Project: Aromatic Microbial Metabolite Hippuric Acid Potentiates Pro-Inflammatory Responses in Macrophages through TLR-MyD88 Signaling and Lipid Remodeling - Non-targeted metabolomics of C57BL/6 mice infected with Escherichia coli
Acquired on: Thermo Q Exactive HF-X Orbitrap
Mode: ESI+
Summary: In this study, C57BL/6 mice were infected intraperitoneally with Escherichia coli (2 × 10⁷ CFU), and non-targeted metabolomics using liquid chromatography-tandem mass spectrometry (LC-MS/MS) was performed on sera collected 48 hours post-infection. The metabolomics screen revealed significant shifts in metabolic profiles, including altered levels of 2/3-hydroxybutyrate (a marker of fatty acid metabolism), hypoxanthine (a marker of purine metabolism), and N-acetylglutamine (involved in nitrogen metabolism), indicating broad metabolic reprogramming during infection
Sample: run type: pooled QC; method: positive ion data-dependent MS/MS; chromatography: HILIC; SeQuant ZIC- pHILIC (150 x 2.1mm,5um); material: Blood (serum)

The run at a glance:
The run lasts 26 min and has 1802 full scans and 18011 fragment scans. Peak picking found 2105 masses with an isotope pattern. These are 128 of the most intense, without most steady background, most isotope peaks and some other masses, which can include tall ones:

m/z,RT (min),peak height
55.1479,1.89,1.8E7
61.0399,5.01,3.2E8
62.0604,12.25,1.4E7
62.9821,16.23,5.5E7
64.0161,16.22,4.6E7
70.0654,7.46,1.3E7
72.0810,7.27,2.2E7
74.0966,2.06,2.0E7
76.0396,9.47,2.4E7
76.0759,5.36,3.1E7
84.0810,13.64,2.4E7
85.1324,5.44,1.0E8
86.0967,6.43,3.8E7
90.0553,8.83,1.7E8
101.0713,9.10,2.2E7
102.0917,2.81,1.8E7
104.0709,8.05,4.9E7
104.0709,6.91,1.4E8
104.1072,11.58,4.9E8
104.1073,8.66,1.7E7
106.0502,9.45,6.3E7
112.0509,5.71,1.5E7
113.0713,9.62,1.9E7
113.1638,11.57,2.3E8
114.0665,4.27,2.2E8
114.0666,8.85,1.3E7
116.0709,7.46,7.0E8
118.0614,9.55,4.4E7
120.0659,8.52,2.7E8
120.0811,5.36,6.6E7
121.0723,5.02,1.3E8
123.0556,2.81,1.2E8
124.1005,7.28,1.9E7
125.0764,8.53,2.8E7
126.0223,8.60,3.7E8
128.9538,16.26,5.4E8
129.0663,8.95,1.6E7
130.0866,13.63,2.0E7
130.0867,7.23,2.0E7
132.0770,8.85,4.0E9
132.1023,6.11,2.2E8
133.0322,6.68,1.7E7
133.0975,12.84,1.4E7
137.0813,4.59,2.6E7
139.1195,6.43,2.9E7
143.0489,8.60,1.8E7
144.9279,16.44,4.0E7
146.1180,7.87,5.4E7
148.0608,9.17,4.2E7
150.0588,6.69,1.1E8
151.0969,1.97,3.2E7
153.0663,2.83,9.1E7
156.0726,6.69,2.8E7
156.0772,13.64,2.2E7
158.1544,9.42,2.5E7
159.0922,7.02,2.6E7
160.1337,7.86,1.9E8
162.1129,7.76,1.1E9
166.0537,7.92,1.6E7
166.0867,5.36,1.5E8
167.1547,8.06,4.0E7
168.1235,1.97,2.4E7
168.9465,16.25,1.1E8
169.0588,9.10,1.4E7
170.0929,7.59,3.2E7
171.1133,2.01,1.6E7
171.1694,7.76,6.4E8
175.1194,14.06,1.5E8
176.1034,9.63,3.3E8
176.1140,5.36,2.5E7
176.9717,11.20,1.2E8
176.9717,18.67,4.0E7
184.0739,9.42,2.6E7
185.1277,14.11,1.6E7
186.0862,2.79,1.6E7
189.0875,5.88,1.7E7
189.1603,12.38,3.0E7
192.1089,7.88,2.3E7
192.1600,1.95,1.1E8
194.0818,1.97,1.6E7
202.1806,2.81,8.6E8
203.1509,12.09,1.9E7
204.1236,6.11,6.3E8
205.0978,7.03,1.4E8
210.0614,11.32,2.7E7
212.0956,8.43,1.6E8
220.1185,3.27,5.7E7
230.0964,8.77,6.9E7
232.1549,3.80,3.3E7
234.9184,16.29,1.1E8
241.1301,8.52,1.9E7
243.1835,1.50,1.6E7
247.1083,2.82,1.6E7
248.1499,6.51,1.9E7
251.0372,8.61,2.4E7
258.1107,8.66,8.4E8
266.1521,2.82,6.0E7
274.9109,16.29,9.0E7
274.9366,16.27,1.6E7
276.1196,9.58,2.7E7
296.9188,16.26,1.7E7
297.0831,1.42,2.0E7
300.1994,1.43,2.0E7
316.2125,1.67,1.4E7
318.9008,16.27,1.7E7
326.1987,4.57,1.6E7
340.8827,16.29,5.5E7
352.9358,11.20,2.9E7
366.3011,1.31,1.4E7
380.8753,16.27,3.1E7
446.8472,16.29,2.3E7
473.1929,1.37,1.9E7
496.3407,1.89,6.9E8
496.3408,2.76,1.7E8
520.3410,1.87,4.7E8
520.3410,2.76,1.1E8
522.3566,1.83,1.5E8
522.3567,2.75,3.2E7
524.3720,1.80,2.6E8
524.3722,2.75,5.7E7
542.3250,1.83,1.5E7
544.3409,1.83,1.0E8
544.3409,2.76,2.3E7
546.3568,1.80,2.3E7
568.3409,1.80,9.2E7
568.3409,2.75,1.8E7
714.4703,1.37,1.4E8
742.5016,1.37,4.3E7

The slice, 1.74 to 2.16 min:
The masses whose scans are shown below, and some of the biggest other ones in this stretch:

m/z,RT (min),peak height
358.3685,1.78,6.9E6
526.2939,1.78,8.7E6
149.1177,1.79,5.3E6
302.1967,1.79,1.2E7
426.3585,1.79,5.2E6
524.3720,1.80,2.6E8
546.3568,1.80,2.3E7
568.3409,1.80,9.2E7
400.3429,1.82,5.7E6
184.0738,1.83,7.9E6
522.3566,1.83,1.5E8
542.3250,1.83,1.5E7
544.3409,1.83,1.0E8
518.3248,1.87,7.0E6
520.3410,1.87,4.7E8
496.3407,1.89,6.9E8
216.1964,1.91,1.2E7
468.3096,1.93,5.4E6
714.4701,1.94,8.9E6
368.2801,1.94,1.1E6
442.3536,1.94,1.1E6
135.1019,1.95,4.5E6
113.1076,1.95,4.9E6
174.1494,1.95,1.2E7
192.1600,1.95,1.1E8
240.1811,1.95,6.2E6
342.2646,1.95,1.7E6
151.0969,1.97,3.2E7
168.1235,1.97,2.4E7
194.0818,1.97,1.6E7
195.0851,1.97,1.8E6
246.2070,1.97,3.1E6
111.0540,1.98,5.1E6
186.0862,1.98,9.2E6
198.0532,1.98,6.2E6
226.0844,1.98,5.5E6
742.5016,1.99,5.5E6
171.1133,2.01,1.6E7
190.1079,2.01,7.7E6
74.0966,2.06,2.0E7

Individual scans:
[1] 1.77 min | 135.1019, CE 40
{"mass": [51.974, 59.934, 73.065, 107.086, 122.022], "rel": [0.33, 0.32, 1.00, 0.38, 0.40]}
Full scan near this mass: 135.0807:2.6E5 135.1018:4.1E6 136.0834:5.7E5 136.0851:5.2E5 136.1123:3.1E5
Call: C6H15O3+; most likely C6H14O3 as [M+H]+. No structure assigned.

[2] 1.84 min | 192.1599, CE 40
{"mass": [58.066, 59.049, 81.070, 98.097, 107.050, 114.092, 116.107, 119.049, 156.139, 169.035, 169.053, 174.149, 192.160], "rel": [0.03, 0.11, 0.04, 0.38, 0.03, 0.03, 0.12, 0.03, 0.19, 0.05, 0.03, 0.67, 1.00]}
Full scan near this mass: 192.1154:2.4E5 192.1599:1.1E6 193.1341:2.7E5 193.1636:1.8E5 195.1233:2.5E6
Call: Level 2: Triisopropanolamine | C9H21NO3 | [M+H]+ | CC(O)CN(CC(C)O)CC(C)O.
Assigned peaks: 59.049 C3H7O+; 81.070 C6H9+; 98.097 C6H12N+; 114.092 C6H12NO+; 116.107 C6H14NO+; 156.139 C9H18NO+; 174.149 C9H20NO2+; 192.160 C9H22NO3+ (precursor)

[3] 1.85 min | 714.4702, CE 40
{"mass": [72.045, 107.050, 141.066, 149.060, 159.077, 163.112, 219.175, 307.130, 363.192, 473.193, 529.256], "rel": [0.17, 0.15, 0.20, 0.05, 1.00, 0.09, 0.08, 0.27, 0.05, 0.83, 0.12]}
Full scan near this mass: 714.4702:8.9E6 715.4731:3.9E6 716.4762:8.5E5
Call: Likely Antioxidant 697, CC(C)(C)c1cc(CCC(=O)OCCNC(=O)C(=O)NCCOC(=O)CCc2cc(C(C)(C)C)c(O)c(C(C)(C)C)c2)cc(C(C)(C)C)c1O (C40H60N2O8, [M+NH4]+). Confidence 0.87.
Ranked candidates for C40H60N2O8 [M+NH4]+: Antioxidant 697, CC(C)(C)c1cc(CCC(=O)OCCNC(=O)C(=O)NCCOC(=O)CCc2cc(C(C)(C)C)c(O)c(C(C)(C)C)c2)cc(C(C)(C)C)c1O 87%; something else 13%
Assigned peaks: 72.045 C3H6NO+; 107.050 C7H7O+ hydroxybenzyl; 141.066 C6H9N2O2+; 149.060 C9H9O2+; 159.077 C6H11N2O3+; 163.112 C11H15O+; 219.175 C15H23O+ (*Cc1cc(C(C)(C)C)c(O)c(C(C)(C)C)c1); 307.130 C15H19N2O5+; 363.192 C19H27N2O5+; 473.193 C24H29N2O8+; 529.256 C28H37N2O8+

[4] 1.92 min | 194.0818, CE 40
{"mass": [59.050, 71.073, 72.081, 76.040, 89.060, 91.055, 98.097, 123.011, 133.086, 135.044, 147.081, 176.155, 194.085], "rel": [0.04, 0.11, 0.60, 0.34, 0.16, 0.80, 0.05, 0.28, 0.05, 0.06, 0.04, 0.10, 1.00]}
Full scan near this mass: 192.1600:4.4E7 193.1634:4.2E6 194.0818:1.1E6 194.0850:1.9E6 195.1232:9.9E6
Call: Tentative formulas, best first: C10H12NO3+ 0.78. Top candidate: [M+H]+ of C10H11NO3. Assuming C10H12NO3+: assigned product ions: 135.044 C8H7O2+, 91.055 C7H7+, 89.060 C4H9O2+, 76.040 C2H6NO2+, 59.050 C3H7O+. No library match. The spectrum may be mixed.

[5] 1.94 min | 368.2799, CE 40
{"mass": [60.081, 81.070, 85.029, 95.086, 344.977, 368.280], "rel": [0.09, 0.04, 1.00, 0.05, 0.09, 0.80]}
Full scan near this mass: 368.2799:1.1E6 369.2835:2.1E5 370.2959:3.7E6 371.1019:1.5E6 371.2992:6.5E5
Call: Level 3: CAR 14:2 | C21H37NO4 | [M+H]+.
Assigned peaks: 60.081 C3H10N+; 81.070 C6H9+; 85.029 C4H5O2+; 95.086 C7H11+; 368.280 C21H38NO4+ (precursor)

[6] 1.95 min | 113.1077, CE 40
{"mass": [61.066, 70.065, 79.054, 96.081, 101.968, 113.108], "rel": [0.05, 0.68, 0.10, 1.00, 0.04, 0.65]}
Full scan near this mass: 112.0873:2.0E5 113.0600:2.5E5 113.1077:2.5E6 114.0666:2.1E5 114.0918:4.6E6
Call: C6H13N2+; most likely C6H12N2 as [M+H]+. No structure assigned. Confidence 0.88.
Assigned peaks: 70.065 C4H8N+; 96.081 C6H10N+; 113.108 C6H13N2+ (precursor)

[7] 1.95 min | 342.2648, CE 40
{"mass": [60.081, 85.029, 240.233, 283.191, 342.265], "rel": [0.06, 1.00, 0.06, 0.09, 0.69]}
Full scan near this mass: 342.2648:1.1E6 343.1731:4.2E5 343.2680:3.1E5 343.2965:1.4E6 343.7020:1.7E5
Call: Level 3: CAR 12:1 | C19H35NO4 | [M+H]+.
Assigned peaks: 60.081 C3H10N+; 85.029 C4H5O2+; 240.233 C15H30NO+; 283.191 C16H27O4+; 342.265 C19H36NO4+ (precursor)

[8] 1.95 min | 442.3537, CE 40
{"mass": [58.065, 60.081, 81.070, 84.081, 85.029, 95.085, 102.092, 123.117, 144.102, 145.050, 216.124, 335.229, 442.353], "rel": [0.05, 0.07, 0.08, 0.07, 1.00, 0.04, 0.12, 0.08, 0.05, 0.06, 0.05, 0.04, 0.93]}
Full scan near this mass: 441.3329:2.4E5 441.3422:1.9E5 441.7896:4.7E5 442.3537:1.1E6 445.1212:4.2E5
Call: Level 3: CAR 18:1;O | C25H47NO5 | [M+H]+.
Assigned peaks: 58.065 C3H8N+; 60.081 C3H10N+; 81.070 C6H9+; 84.081 C5H10N+; 85.029 C4H5O2+; 95.085 C7H11+; 102.092 C5H12NO+; 123.117 C9H15+; 144.102 C7H14NO2+; 145.050 C6H9O4+; 216.124 C10H18NO4+; 442.353 C25H48NO5+ (precursor)

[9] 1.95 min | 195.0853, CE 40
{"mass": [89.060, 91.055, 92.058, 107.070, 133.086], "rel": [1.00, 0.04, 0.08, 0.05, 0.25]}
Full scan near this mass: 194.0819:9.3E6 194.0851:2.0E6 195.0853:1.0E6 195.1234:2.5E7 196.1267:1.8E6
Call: Tentative composition C10H12NO3+. The selected precursor is its M+1 isotope peak. Confidence 0.53. The spectrum may be mixed.

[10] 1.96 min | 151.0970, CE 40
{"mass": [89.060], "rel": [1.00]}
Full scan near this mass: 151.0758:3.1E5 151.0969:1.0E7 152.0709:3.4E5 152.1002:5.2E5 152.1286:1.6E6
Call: Composition C6H15O4+; not identified further. Confidence 1.00. Class: Organooxygen compounds.
Assigned peaks: 89.060 C4H9O2+

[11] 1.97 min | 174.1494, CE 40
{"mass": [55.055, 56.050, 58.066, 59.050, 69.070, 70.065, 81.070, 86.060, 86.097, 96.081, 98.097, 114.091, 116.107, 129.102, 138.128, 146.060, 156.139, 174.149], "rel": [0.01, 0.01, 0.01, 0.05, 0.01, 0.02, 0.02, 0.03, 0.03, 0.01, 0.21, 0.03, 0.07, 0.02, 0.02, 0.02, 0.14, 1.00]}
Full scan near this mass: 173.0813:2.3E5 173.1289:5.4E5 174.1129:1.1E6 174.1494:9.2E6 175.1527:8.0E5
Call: Appears at about the same time as scan 2, and the two masses fit one molecule, C9H21NO3, as [M+H]+ there and [M+H-H2O]+ here. That would make the ion C9H20NO2+.
Assigned peaks: 55.055 C4H7+; 56.050 C3H6N+; 58.066 C3H8N+; 59.050 C3H7O+; 69.070 C5H9+; 70.065 C4H8N+; 81.070 C6H9+; 86.060 C4H8NO+; 86.097 C5H12N+; 96.081 C6H10N+; 98.097 C6H12N+; 114.091 C6H12NO+; 116.107 C6H14NO+; 138.128 C9H16N+; 156.139 C9H18NO+; 174.149 C9H20NO2+ (precursor)

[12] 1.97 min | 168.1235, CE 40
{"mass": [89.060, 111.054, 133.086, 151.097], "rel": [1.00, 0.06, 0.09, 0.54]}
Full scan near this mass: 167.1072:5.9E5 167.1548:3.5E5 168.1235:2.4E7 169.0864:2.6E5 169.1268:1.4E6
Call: [M+NH4]+ of C6H14O4; a weak lead is Triethylene glycol, OCCOCCOCCO or something close to it. Confidence 0.52. Class: Organooxygen compounds.
Ranked candidates for C6H14O4 [M+NH4]+: Triethylene glycol, OCCOCCOCCO 49%; something else 51%
Assigned peaks: 89.060 C4H9O2+; 133.086 C6H13O3+; 151.097 C6H15O4+

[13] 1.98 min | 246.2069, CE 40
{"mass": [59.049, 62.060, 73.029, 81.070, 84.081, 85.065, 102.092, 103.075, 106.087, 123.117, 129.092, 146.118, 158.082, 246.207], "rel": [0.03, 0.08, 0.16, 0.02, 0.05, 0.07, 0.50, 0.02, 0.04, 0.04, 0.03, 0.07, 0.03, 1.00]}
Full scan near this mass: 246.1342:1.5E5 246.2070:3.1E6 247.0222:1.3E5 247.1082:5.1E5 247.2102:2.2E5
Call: Likely CC1(C)CC(OCCO)CC(C)(C)N1CCO (C13H27NO3, [M+H]+). Confidence 0.71.
Ranked candidates for C13H27NO3 [M+H]+: CC1(C)CC(OCCO)CC(C)(C)N1CCO 71%; 1,3-bis(2-hydroxyethyl)-2,2,6,6-tetramethylpiperidin-4-ol, CC1(C)CC(O)C(CCO)C(C)(C)N1CCO 3%; something else 26%
Assigned peaks: 59.049 C3H7O+; 62.060 C2H8NO+; 73.029 C3H5O2+; 81.070 C6H9+; 84.081 C5H10N+ tetrahydropyridinium (piperidine type); 85.065 C5H9O+; 102.092 C5H12NO+; 103.075 C5H11O2+; 106.087 C4H12NO2+; 123.117 C9H15+; 129.092 C7H13O2+; 146.118 C7H16NO2+; 246.207 C13H28NO3+ (precursor)

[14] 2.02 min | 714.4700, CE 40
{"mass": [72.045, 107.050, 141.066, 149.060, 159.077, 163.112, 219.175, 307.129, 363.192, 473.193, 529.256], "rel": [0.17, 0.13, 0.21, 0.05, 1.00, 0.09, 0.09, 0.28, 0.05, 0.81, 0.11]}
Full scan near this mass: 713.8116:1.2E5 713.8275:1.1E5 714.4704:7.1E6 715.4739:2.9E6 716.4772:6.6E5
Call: Likely Antioxidant 697, CC(C)(C)c1cc(CCC(=O)OCCNC(=O)C(=O)NCCOC(=O)CCc2cc(C(C)(C)C)c(O)c(C(C)(C)C)c2)cc(C(C)(C)C)c1O (C40H60N2O8, [M+NH4]+). Confidence 0.87.
Ranked candidates for C40H60N2O8 [M+NH4]+: Antioxidant 697, CC(C)(C)c1cc(CCC(=O)OCCNC(=O)C(=O)NCCOC(=O)CCc2cc(C(C)(C)C)c(O)c(C(C)(C)C)c2)cc(C(C)(C)C)c1O 87%; something else 13%
Assigned peaks: 72.045 C3H6NO+; 107.050 C7H7O+ hydroxybenzyl; 141.066 C6H9N2O2+; 149.060 C9H9O2+; 159.077 C6H11N2O3+; 163.112 C11H15O+; 219.175 C15H23O+ (*Cc1cc(C(C)(C)C)c(O)c(C(C)(C)C)c1); 307.129 C15H19N2O5+; 363.192 C19H27N2O5+; 473.193 C24H29N2O8+; 529.256 C28H37N2O8+

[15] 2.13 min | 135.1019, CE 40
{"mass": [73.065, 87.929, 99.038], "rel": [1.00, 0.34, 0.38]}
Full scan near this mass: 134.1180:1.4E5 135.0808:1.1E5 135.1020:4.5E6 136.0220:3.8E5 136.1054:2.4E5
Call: C6H15O3+; most likely C6H14O3 as [M+H]+. No structure assigned. Confidence 0.78.
Ranked candidates for C6H14O3 [M+H]+: 2-(2-Ethoxyethoxy)ethanol, CCOCCOCCO 34%; 1-methoxy-2-(methoxymethoxy)propane, COCOC(C)COC 4%; something else 62%
Assigned peaks: 73.065 C4H9O+

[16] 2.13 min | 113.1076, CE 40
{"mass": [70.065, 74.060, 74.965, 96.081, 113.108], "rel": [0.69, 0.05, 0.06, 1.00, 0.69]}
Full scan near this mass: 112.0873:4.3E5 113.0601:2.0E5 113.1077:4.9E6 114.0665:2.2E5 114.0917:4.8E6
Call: C6H13N2+; most likely C6H12N2 as [M+H]+. No structure assigned. Confidence 0.82.
Assigned peaks: 70.065 C4H8N+; 96.081 C6H10N+; 113.108 C6H13N2+ (precursor)

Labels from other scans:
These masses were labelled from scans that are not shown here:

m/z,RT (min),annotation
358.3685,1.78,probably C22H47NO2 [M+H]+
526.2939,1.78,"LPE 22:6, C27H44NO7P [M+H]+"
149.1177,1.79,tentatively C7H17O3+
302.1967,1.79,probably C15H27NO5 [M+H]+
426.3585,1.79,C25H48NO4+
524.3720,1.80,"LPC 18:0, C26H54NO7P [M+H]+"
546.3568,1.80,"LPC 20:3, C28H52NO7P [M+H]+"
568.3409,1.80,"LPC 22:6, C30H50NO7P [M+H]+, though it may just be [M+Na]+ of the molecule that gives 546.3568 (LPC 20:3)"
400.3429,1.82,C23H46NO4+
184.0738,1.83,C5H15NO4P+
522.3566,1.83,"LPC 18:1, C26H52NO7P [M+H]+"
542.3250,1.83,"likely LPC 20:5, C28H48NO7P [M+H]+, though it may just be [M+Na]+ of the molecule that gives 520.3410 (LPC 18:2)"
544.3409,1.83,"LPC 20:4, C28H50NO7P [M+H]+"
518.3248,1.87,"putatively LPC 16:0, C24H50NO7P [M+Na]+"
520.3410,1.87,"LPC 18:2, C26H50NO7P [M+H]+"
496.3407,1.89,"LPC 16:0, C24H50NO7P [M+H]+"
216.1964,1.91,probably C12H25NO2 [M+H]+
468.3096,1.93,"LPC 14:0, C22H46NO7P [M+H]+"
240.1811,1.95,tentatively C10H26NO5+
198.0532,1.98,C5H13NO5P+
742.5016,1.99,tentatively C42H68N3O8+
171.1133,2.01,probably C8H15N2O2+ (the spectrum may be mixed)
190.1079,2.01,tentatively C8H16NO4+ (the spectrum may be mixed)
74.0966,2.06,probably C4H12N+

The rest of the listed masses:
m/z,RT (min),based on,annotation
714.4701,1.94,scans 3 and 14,"likely Antioxidant 697, C40H60N2O8 [M+NH4]+, usually a lab contaminant"
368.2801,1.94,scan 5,"CAR 14:2, C21H37NO4 [M+H]+"
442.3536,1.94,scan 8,"CAR 18:1;O, C25H47NO5 [M+H]+"
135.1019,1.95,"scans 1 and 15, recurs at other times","probably C6H14O3 [M+H]+ (perhaps background, or a peak's tail)"
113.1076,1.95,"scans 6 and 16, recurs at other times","probably C6H12N2 [M+H]+ (perhaps background, or a peak's tail)"
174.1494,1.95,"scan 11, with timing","probably [M+H-H2O]+ of the molecule that gives 192.1600 (putatively Triisopropanolamine), usually a lab contaminant"
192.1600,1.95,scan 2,"putatively Triisopropanolamine, C9H21NO3 [M+H]+, usually a lab contaminant"
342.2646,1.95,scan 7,"CAR 12:1, C19H35NO4 [M+H]+"
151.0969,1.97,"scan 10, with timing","probably [M+H]+ of the molecule that gives 168.1235 (tentatively Triethylene glycol or an isomer), usually a lab contaminant"
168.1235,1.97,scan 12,"tentatively Triethylene glycol or an isomer, C6H14O4 [M+NH4]+, usually a lab contaminant"
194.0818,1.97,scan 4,unlabelled
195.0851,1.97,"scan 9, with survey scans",probably an isotope peak of 194.0818
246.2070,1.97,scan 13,"likely CC1(C)CC(OCCO)CC(C)(C)N1CCO, C13H27NO3 [M+H]+, usually a lab contaminant"
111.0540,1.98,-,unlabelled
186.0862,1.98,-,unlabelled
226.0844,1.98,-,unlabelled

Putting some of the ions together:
- At 1.95 min, 2 masses probably come from one molecule, putatively Triisopropanolamine (C9H21NO3), usually a lab contaminant: 192.1600 [M+H]+ and 174.1494 [M+H-H2O]+.
- At 1.97 min, 2 masses probably come from one molecule, tentatively Triethylene glycol or an isomer (C6H14O4), usually a lab contaminant: 168.1235 [M+NH4]+ and 151.0969 [M+H]+.